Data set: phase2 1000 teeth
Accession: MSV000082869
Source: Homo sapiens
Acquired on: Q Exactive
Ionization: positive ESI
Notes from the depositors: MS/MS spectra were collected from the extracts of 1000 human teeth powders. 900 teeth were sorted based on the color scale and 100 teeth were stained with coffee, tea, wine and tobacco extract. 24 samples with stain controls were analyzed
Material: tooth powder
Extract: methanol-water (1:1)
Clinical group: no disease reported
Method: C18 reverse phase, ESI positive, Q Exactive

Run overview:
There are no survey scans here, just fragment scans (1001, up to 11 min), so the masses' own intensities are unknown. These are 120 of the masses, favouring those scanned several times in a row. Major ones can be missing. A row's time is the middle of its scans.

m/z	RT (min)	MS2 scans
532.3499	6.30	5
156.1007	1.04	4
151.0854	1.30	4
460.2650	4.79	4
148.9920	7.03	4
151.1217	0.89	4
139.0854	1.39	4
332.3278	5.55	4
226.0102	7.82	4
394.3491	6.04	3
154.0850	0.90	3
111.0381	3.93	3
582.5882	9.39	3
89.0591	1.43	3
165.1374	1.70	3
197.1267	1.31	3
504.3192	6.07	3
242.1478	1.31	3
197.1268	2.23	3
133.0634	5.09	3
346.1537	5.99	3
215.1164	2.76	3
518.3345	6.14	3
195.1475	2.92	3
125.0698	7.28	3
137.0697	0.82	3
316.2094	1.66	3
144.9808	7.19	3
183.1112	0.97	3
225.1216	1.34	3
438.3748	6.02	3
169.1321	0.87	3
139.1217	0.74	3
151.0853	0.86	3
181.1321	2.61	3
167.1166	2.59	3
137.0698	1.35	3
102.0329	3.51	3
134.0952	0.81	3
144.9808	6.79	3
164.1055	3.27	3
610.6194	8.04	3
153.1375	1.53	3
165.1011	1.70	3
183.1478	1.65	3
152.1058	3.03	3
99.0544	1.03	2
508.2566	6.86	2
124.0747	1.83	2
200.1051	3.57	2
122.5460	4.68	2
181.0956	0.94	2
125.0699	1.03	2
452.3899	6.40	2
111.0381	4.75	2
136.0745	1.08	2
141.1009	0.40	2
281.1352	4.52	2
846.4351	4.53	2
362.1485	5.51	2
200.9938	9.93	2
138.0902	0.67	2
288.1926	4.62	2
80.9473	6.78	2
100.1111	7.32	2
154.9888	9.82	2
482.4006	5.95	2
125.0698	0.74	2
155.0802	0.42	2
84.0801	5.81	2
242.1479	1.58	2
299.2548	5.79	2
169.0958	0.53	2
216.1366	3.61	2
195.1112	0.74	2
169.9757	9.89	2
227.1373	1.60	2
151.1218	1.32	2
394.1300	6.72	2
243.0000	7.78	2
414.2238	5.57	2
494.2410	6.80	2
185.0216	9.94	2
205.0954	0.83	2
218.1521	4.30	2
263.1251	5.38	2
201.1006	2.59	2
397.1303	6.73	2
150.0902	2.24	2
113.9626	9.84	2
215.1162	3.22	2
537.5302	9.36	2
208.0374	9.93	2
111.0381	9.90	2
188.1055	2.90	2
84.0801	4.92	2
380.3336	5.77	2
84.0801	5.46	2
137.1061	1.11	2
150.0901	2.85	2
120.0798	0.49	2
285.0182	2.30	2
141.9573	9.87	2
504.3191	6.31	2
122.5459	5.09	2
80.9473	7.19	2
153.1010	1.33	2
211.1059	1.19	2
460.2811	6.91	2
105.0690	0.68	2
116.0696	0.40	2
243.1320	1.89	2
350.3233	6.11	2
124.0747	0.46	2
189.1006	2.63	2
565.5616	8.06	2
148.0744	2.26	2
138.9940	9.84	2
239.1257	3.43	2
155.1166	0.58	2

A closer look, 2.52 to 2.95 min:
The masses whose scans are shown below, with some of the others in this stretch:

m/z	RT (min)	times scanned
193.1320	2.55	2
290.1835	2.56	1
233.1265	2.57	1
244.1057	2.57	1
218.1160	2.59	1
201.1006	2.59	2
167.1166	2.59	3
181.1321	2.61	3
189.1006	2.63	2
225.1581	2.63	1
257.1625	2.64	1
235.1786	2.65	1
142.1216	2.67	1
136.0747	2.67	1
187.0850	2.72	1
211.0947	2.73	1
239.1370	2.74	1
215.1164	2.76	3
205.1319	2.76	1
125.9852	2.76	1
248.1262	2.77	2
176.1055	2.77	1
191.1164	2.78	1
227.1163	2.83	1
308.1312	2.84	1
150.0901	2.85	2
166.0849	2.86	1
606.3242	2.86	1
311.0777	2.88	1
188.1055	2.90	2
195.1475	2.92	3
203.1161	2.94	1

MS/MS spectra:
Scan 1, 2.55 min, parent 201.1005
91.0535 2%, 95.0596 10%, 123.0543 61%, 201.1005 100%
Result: Ion C12H13N2O+, likely [M+H]+ of C12H12N2O; structure open.
Candidates for C12H12N2O [M+H]+, with the chance of each: 3-benzyl-5-methyl-1H-pyrazin-2-one, Cc1c[nH]c(=O)c(Cc2ccccc2)n1: 0.19; Cc1cnc(Cc2ccccc2)c(=O)[nH]1 (in silico): 0.04; other: 0.77
Assigned peaks: m/z 201.1005 precursor; m/z 123.0543 C6H7N2O+; m/z 95.0596 C5H7N2+

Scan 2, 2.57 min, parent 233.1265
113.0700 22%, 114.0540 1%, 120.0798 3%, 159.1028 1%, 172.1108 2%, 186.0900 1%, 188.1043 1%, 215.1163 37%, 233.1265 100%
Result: Ion C13H17N2O2+, likely [M+H]+ of C13H16N2O2; structure open.
Assigned peaks: m/z 233.1265 precursor; m/z 215.1163 C13H15N2O+; m/z 172.1108 C12H14N+; m/z 120.0798 C8H10N+; m/z 113.0700 C5H9N2O+

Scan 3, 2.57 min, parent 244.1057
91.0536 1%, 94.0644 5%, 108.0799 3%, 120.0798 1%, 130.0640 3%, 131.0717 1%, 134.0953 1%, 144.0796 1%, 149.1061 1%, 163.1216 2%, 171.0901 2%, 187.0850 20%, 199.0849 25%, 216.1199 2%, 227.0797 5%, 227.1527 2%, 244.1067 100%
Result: Ion C13H14N3O2+, likely [M+H]+ of C13H13N3O2; structure open.
Assigned peaks: m/z 244.1067 precursor; m/z 227.0797 C13H11N2O2+; m/z 199.0849 C12H11N2O+; m/z 187.0850 C11H11N2O+; m/z 171.0901 C11H11N2+; m/z 134.0953 C9H12N+; m/z 130.0640 C9H8N+; m/z 120.0798 C8H10N+; m/z 108.0799 C7H10N+; m/z 94.0644 C6H8N+

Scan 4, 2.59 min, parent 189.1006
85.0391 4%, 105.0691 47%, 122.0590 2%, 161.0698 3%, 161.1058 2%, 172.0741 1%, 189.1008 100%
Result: Ion C11H13N2O+, likely [M+H]+ of C11H12N2O; structure open.
Assigned peaks: m/z 189.1008 precursor; m/z 161.0698 C9H9N2O+; m/z 105.0691 C8H9+; m/z 85.0391 C3H5N2O+

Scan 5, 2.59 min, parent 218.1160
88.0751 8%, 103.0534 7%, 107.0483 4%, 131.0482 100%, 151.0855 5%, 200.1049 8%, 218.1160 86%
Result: The ion is C13H16NO2+.
Assigned peaks: m/z 218.1160 precursor; m/z 200.1049 C13H14NO+; m/z 131.0482 C9H7O+; m/z 103.0534 C8H7+; m/z 88.0751 C4H10NO+

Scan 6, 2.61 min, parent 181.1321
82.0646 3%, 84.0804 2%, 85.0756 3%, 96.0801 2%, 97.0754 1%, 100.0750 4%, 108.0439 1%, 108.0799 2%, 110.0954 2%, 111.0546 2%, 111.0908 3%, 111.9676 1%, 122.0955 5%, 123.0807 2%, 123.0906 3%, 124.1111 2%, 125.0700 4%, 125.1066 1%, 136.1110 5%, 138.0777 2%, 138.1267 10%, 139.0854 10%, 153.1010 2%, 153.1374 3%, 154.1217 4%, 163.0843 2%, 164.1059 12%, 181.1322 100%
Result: The ion is C10H17N2O+.
Assigned peaks: m/z 181.1322 precursor; m/z 164.1059 C10H14NO+; m/z 154.1217 C9H16NO+; m/z 153.1374 C9H17N2+; m/z 153.1010 C8H13N2O+; m/z 139.0854 C7H11N2O+; m/z 138.1267 C9H16N+; m/z 138.0777 C7H10N2O+•; m/z 136.1110 C9H14N+; m/z 125.1066 C7H13N2+; m/z 125.0700 C6H9N2O+; m/z 124.1111 C8H14N+; m/z 123.0906 C7H11N2+; m/z 122.0955 C8H12N+; m/z 111.0908 C6H11N2+; m/z 111.0546 C5H7N2O+; m/z 110.0954 C7H12N+; m/z 108.0799 C7H10N+; m/z 108.0439 C6H6NO+; m/z 100.0750 C5H10NO+; m/z 97.0754 C5H9N2+; m/z 96.0801 C6H10N+; m/z 85.0756 C4H9N2+; m/z 84.0804 C5H10N+; m/z 82.0646 C5H8N+

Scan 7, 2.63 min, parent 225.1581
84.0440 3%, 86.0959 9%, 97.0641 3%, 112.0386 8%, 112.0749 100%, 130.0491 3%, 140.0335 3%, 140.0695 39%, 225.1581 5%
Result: The ion is C12H21N2O2+.
Assigned peaks: m/z 225.1581 precursor; m/z 140.0695 C7H10NO2+; m/z 112.0749 C6H10NO+; m/z 112.0386 C5H6NO2+; m/z 86.0959 C5H12N+

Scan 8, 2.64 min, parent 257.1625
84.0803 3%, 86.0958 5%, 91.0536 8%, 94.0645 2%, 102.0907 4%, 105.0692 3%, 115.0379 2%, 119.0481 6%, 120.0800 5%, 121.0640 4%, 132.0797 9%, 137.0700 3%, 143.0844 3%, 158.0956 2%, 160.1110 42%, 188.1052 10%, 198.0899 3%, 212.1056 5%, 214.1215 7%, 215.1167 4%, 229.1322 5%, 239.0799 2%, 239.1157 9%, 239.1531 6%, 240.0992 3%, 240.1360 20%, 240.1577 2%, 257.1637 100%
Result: Ion C16H21N2O+, likely [M+H]+ of C16H20N2O; structure open.
Candidates for C16H20N2O [M+H]+, with the chance of each: Huperzine B, CC1=CC2Cc3nc(O)ccc3C3(C1)NCCCC23: 0.44; other: 0.56
Assigned peaks: m/z 257.1637 precursor; m/z 240.1360 C16H18NO+; m/z 239.1531 C16H19N2+; m/z 229.1322 C14H17N2O+; m/z 215.1167 C13H15N2O+; m/z 214.1215 C14H16NO+; m/z 212.1056 C14H14NO+; m/z 198.0899 C13H12NO+; m/z 188.1052 C12H14NO+; m/z 160.1110 C11H14N+; m/z 158.0956 C11H12N+; m/z 143.0844 C11H11+; m/z 137.0700 C7H9N2O+; m/z 132.0797 C9H10N+; m/z 121.0640 C8H9O+; m/z 120.0800 C8H10N+; m/z 119.0481 C8H7O+; m/z 105.0692 C8H9+; m/z 102.0907 C5H12NO+; m/z 94.0645 C6H8N+; m/z 91.0536 C7H7+; m/z 86.0958 C5H12N+; m/z 84.0803 C5H10N+

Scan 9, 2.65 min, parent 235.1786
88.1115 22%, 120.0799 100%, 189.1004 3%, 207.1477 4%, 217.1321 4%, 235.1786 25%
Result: Ion C14H23N2O+, likely [M+H]+ of C14H22N2O; structure open. Class: Carboxylic acids and derivatives.
Assigned peaks: m/z 235.1786 precursor; m/z 207.1477 C12H19N2O+; m/z 120.0799 C8H10N+; m/z 88.1115 C5H14N+

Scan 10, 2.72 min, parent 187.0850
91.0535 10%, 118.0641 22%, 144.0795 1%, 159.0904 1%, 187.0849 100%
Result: Ion C11H11N2O+, likely [M+H]+ of C11H10N2O; structure open.
Candidates for C11H10N2O [M+H]+, with the chance of each: 4-benzylidene-2-methyl-1H-imidazol-5-one, CC1=NC(=Cc2ccccc2)C(=O)N1: 0.24; other: 0.76
Assigned peaks: m/z 187.0849 precursor; m/z 159.0904 C10H11N2+; m/z 144.0795 C10H10N+; m/z 118.0641 C8H8N+; m/z 91.0535 C7H7+

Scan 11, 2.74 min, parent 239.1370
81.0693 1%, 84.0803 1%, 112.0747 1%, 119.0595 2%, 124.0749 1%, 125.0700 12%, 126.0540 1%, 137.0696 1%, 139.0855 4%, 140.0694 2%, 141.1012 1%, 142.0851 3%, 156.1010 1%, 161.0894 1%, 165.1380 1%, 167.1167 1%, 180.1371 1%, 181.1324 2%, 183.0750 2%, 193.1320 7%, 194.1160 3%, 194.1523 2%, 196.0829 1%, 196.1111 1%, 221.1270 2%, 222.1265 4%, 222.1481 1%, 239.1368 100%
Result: The ion is C12H19N2O3+.
Assigned peaks: m/z 239.1368 precursor; m/z 221.1270 C12H17N2O2+; m/z 194.1160 C11H16NO2+; m/z 193.1320 C11H17N2O+; m/z 183.0750 C8H11N2O3+; m/z 181.1324 C10H17N2O+; m/z 180.1371 C11H18NO+; m/z 167.1167 C9H15N2O+; m/z 165.1380 C10H17N2+; m/z 156.1010 C8H14NO2+; m/z 142.0851 C7H12NO2+; m/z 141.1012 C7H13N2O+; m/z 140.0694 C7H10NO2+; m/z 139.0855 C7H11N2O+; m/z 137.0696 C7H9N2O+; m/z 126.0540 C6H8NO2+; m/z 125.0700 C6H9N2O+; m/z 124.0749 C7H10NO+; m/z 119.0595 C7H7N2+; m/z 112.0747 C6H10NO+; m/z 84.0803 C5H10N+; m/z 81.0693 C6H9+

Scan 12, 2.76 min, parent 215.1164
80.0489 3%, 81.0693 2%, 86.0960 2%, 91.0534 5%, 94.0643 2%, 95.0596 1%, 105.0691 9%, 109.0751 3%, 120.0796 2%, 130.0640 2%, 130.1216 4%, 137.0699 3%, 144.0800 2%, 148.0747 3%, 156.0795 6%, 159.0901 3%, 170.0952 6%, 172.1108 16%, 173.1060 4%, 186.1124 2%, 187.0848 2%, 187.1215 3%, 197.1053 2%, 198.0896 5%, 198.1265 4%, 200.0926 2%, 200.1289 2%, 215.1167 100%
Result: The ion is C13H15N2O+.
Assigned peaks: m/z 215.1167 precursor; m/z 198.0896 C13H12NO+; m/z 197.1053 C13H13N2+; m/z 187.1215 C12H15N2+; m/z 187.0848 C11H11N2O+; m/z 173.1060 C11H13N2+; m/z 172.1108 C12H14N+; m/z 170.0952 C12H12N+; m/z 159.0901 C10H11N2+; m/z 156.0795 C11H10N+; m/z 148.0747 C9H10NO+; m/z 144.0800 C10H10N+; m/z 137.0699 C7H9N2O+; m/z 130.0640 C9H8N+; m/z 120.0796 C8H10N+; m/z 109.0751 C6H9N2+; m/z 105.0691 C8H9+; m/z 95.0596 C5H7N2+; m/z 94.0643 C6H8N+; m/z 91.0534 C7H7+; m/z 81.0693 C6H9+; m/z 80.0489 C5H6N+

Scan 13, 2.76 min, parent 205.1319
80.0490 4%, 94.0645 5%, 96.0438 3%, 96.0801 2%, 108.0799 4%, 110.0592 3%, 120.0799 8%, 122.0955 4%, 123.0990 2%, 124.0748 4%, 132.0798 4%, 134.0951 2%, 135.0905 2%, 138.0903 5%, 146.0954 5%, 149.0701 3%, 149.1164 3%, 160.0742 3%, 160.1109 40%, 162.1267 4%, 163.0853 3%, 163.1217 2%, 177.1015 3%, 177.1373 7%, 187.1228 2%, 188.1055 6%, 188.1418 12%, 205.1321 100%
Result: The ion is C12H17N2O+.
Assigned peaks: m/z 205.1321 precursor; m/z 188.1055 C12H14NO+; m/z 177.1373 C11H17N2+; m/z 177.1015 C10H13N2O+; m/z 163.1217 C10H15N2+; m/z 163.0853 C9H11N2O+; m/z 162.1267 C11H16N+; m/z 160.1109 C11H14N+; m/z 160.0742 C10H10NO+; m/z 149.0701 C8H9N2O+; m/z 146.0954 C10H12N+; m/z 138.0903 C8H12NO+; m/z 135.0905 C8H11N2+; m/z 134.0951 C9H12N+; m/z 132.0798 C9H10N+; m/z 124.0748 C7H10NO+; m/z 122.0955 C8H12N+; m/z 120.0799 C8H10N+; m/z 110.0592 C6H8NO+; m/z 108.0799 C7H10N+; m/z 96.0801 C6H10N+; m/z 96.0438 C5H6NO+; m/z 94.0645 C6H8N+; m/z 80.0490 C5H6N+

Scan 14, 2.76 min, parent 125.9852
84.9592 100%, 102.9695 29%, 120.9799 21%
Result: Reads as calcium adduct ion (CaC3H4NO2+).

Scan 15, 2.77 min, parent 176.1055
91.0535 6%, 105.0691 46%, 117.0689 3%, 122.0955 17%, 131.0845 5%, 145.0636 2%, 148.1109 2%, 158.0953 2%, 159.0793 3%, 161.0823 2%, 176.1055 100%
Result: C3 1 N-Acyl 2-phenylethylamine, C11H13NO, [M+H]+, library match (level 2). SMILES C=CC(=O)NCCc1ccccc1.
Assigned peaks: m/z 176.1055 precursor; m/z 159.0793 C11H11O+; m/z 158.0953 C11H12N+; m/z 148.1109 C10H14N+; m/z 145.0636 C10H9O+; m/z 131.0845 C10H11+; m/z 122.0955 C8H12N+ from *NCCc1ccccc1; m/z 117.0689 C9H9+; m/z 105.0691 C8H9+ from *CCc1ccccc1; m/z 91.0535 C7H7+ benzyl/tropylium

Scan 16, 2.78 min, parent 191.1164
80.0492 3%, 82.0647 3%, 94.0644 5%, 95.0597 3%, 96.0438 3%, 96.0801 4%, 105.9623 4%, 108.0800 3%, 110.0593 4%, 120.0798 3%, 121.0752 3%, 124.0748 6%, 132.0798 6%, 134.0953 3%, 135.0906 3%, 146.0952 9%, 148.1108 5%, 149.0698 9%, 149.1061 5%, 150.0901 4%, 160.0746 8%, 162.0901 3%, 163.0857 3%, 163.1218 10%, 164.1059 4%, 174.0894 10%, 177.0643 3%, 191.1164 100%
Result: The ion is C11H15N2O+.
Assigned peaks: m/z 191.1164 precursor; m/z 174.0894 C11H12NO+; m/z 164.1059 C10H14NO+; m/z 163.1218 C10H15N2+; m/z 163.0857 C9H11N2O+; m/z 162.0901 C10H12NO+; m/z 160.0746 C10H10NO+; m/z 150.0901 C9H12NO+; m/z 149.1061 C9H13N2+; m/z 149.0698 C8H9N2O+; m/z 148.1108 C10H14N+; m/z 146.0952 C10H12N+; m/z 135.0906 C8H11N2+; m/z 134.0953 C9H12N+; m/z 132.0798 C9H10N+; m/z 124.0748 C7H10NO+; m/z 121.0752 C7H9N2+; m/z 120.0798 C8H10N+; m/z 110.0593 C6H8NO+; m/z 108.0800 C7H10N+; m/z 96.0801 C6H10N+; m/z 96.0438 C5H6NO+; m/z 95.0597 C5H7N2+; m/z 94.0644 C6H8N+; m/z 82.0647 C5H8N+; m/z 80.0492 C5H6N+

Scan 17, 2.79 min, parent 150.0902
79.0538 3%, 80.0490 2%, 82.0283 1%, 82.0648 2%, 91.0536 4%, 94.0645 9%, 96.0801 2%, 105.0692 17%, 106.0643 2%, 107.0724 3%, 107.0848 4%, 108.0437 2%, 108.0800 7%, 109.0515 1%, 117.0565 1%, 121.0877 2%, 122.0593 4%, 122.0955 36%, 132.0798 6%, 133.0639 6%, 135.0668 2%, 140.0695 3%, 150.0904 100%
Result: The ion is C9H12NO+.
Assigned peaks: m/z 150.0904 precursor; m/z 133.0639 C9H9O+; m/z 132.0798 C9H10N+; m/z 122.0955 C8H12N+; m/z 122.0593 C7H8NO+; m/z 108.0800 C7H10N+; m/z 108.0437 C6H6NO+; m/z 107.0848 C8H11+; m/z 106.0643 C7H8N+; m/z 105.0692 C8H9+; m/z 96.0801 C6H10N+; m/z 94.0645 C6H8N+; m/z 91.0536 C7H7+; m/z 82.0648 C5H8N+; m/z 80.0490 C5H6N+; m/z 79.0538 C6H7+

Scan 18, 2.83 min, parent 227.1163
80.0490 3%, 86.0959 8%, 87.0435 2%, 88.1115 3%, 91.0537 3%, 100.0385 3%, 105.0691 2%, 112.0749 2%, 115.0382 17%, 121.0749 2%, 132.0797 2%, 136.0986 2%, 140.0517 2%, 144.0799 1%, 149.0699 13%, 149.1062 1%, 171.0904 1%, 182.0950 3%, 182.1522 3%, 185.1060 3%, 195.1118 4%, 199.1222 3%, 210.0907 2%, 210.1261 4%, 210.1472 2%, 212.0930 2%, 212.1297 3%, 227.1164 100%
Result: Ion formula probably C14H15N2O+. This scan alone may not settle the call.

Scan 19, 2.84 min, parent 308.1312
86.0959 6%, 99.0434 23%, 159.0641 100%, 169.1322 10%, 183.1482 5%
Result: Ion C12H22NO8+, likely [M+NH4]+ of C12H18O8; structure open.
Candidates for C12H18O8 [M+NH4]+, with the chance of each: 2,3-diacetyloxypropyl 2-acetyloxypropanoate, CC(=O)OCC(COC(=O)C(C)OC(C)=O)OC(C)=O: 0.11; 2-(3-acetyloxypropanoyloxy)ethyl 3-acetyloxypropanoate, CC(=O)OCCC(=O)OCCOC(=O)CCOC(C)=O: 0.08; CC(=O)OCC(COC(C)=O)OC(=O)C(C)OC(C)=O (in silico): 0.03; 5-(1,3-diacetyloxypropan-2-yloxy)-5-oxopentanoic acid, CC(=O)OCC(COC(C)=O)OC(=O)CCCC(=O)O: 0.03; other: 0.75
Assigned peaks: m/z 159.0641 C7H11O4+; m/z 99.0434 C5H7O2+

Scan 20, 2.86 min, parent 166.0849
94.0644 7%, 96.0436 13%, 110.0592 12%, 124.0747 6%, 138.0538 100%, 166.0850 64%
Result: Tentatively benzocaine, CCOC(=O)c1ccc(N)cc1 (C9H11NO2, [M+H]+).
Candidates for C9H11NO2 [M+H]+, with the chance of each: benzocaine, CCOC(=O)c1ccc(N)cc1: 0.67; Ethyl 3-aminobenzoate, CCOC(=O)c1cccc(N)c1: 0.10; other: 0.23
Assigned peaks: m/z 166.0850 precursor; m/z 138.0538 C7H8NO2+; m/z 124.0747 C7H10NO+; m/z 110.0592 C6H8NO+; m/z 96.0436 C5H6NO+; m/z 94.0644 C6H8N+

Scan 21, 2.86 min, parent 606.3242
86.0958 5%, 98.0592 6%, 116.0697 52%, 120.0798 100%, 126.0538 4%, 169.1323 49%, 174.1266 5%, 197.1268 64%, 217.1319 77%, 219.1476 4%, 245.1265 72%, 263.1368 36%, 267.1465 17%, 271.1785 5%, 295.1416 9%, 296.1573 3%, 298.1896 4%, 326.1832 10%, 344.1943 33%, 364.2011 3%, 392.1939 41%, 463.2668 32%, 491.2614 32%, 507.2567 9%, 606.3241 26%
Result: Ion C33H44N5O6+, likely [M+H]+ of C33H43N5O6; structure open. Class: Polypeptides.
Candidates for C33H43N5O6 [M+H]+, with the chance of each: CC(C)C(N)C(=O)N1CCCC1C(=O)NC(Cc1ccccc1)C(=O)NC(Cc1ccccc1)C(=O)N1CCCC1C(=O)O (in silico): 0.22; other: 0.78
Assigned peaks: m/z 606.3241 precursor; m/z 507.2567 C28H35N4O5+; m/z 491.2614 C28H35N4O4+; m/z 463.2668 C27H35N4O3+; m/z 392.1939 C23H26N3O3+; m/z 344.1943 C19H26N3O3+; m/z 326.1832 C19H24N3O2+; m/z 295.1416 C18H19N2O2+; m/z 271.1785 C17H23N2O+; m/z 267.1465 C17H19N2O+; m/z 263.1368 C14H19N2O3+; m/z 245.1265 C14H17N2O2+; m/z 217.1319 C13H17N2O+; m/z 197.1268 C10H17N2O2+; m/z 174.1266 C12H16N+; m/z 169.1323 C9H17N2O+; m/z 126.0538 C6H8NO2+; m/z 120.0798 C8H10N+; m/z 116.0697 C5H10NO2+; m/z 98.0592 C5H8NO+; m/z 86.0958 C5H12N+

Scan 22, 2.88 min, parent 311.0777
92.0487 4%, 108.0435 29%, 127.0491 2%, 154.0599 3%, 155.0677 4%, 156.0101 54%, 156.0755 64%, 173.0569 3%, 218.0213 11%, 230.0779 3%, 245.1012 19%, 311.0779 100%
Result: [M+H]+ of C12H14N4O4S, probably Sulfadimethoxine, COc1cc(NS(=O)(=O)c2ccc(N)cc2)nc(OC)n1. Class: Benzene and substituted derivatives.
Candidates for C12H14N4O4S [M+H]+, with the chance of each: Sulfadimethoxine, COc1cc(NS(=O)(=O)c2ccc(N)cc2)nc(OC)n1: 0.79; sulphamoprine, COc1cc(OC)nc(NS(=O)(=O)c2ccc(N)cc2)n1: 0.09; Sulfadoxine, COc1ncnc(NS(=O)(=O)c2ccc(N)cc2)c1OC: 0.05; other: 0.07
Assigned peaks: m/z 311.0779 precursor; m/z 245.1012 C12H13N4O2+; m/z 218.0213 C6H8N3O4S+ from *S(=O)(=O)Nc1cc(OC)nc(OC)n1; m/z 156.0755 C6H10N3O2+ from *Nc1cc(OC)nc(OC)n1; m/z 156.0101 C6H6NO2S+ from *S(=O)(=O)c1ccc(N)cc1; m/z 154.0599 C6H8N3O2+ from *Nc1cc(OC)nc(OC)n1; m/z 108.0435 C6H6NO+; m/z 92.0487 C6H6N+ from *c1ccc(N)cc1

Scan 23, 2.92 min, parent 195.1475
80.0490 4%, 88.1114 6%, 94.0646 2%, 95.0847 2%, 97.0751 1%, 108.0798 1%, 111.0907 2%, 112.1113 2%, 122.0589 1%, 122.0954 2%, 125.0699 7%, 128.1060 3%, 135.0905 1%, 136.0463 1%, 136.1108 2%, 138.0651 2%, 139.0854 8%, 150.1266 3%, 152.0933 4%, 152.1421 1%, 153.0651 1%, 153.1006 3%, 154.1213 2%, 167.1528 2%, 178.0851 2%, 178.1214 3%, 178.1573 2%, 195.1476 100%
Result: The ion is C11H19N2O+.
Assigned peaks: m/z 195.1476 precursor; m/z 178.1214 C11H16NO+; m/z 167.1528 C10H19N2+; m/z 154.1213 C9H16NO+; m/z 153.1006 C8H13N2O+; m/z 152.1421 C10H18N+; m/z 152.0933 C8H12N2O+•; m/z 150.1266 C10H16N+; m/z 139.0854 C7H11N2O+; m/z 136.1108 C9H14N+; m/z 135.0905 C8H11N2+; m/z 128.1060 C7H14NO+; m/z 125.0699 C6H9N2O+; m/z 122.0954 C8H12N+; m/z 122.0589 C7H8NO+; m/z 112.1113 C7H14N+; m/z 111.0907 C6H11N2+; m/z 108.0798 C7H10N+; m/z 97.0751 C5H9N2+; m/z 95.0847 C7H11+; m/z 94.0646 C6H8N+; m/z 88.1114 C5H14N+; m/z 80.0490 C5H6N+

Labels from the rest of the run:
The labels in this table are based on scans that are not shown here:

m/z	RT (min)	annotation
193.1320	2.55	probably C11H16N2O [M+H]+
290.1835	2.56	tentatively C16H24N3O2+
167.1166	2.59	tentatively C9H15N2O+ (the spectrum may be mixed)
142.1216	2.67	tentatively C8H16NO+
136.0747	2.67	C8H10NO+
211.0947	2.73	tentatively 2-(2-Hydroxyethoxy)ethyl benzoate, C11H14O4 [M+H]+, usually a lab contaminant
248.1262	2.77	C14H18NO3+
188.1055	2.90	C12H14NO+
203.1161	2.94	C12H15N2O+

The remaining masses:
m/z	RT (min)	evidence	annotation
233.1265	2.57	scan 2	probably C13H16N2O2 [M+H]+
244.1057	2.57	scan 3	probably C13H13N3O2 [M+H]+
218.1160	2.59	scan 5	C13H16NO2+
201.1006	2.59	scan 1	probably C12H12N2O [M+H]+
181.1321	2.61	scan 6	C10H17N2O+
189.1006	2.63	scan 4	probably C11H12N2O [M+H]+
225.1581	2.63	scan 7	C12H21N2O2+
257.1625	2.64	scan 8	probably C16H20N2O [M+H]+
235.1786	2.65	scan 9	probably C14H22N2O [M+H]+
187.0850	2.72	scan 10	probably C11H10N2O [M+H]+
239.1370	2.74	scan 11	C12H19N2O3+
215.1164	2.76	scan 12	C13H15N2O+
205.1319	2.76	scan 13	C12H17N2O+
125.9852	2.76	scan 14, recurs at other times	probably a calcium adduct ion (perhaps background, or a peak's tail)
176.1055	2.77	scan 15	putatively C3 1 N-Acyl 2-phenylethylamine, C11H13NO [M+H]+
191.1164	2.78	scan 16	C11H15N2O+
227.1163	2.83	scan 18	tentatively C14H15N2O+
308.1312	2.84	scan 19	probably C12H18O8 [M+NH4]+
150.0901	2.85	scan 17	C9H12NO+
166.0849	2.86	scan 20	tentatively benzocaine, C9H11NO2 [M+H]+
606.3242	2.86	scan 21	probably C33H43N5O6 [M+H]+
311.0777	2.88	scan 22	likely Sulfadimethoxine, C12H14N4O4S [M+H]+, often an added standard
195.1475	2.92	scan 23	C11H19N2O+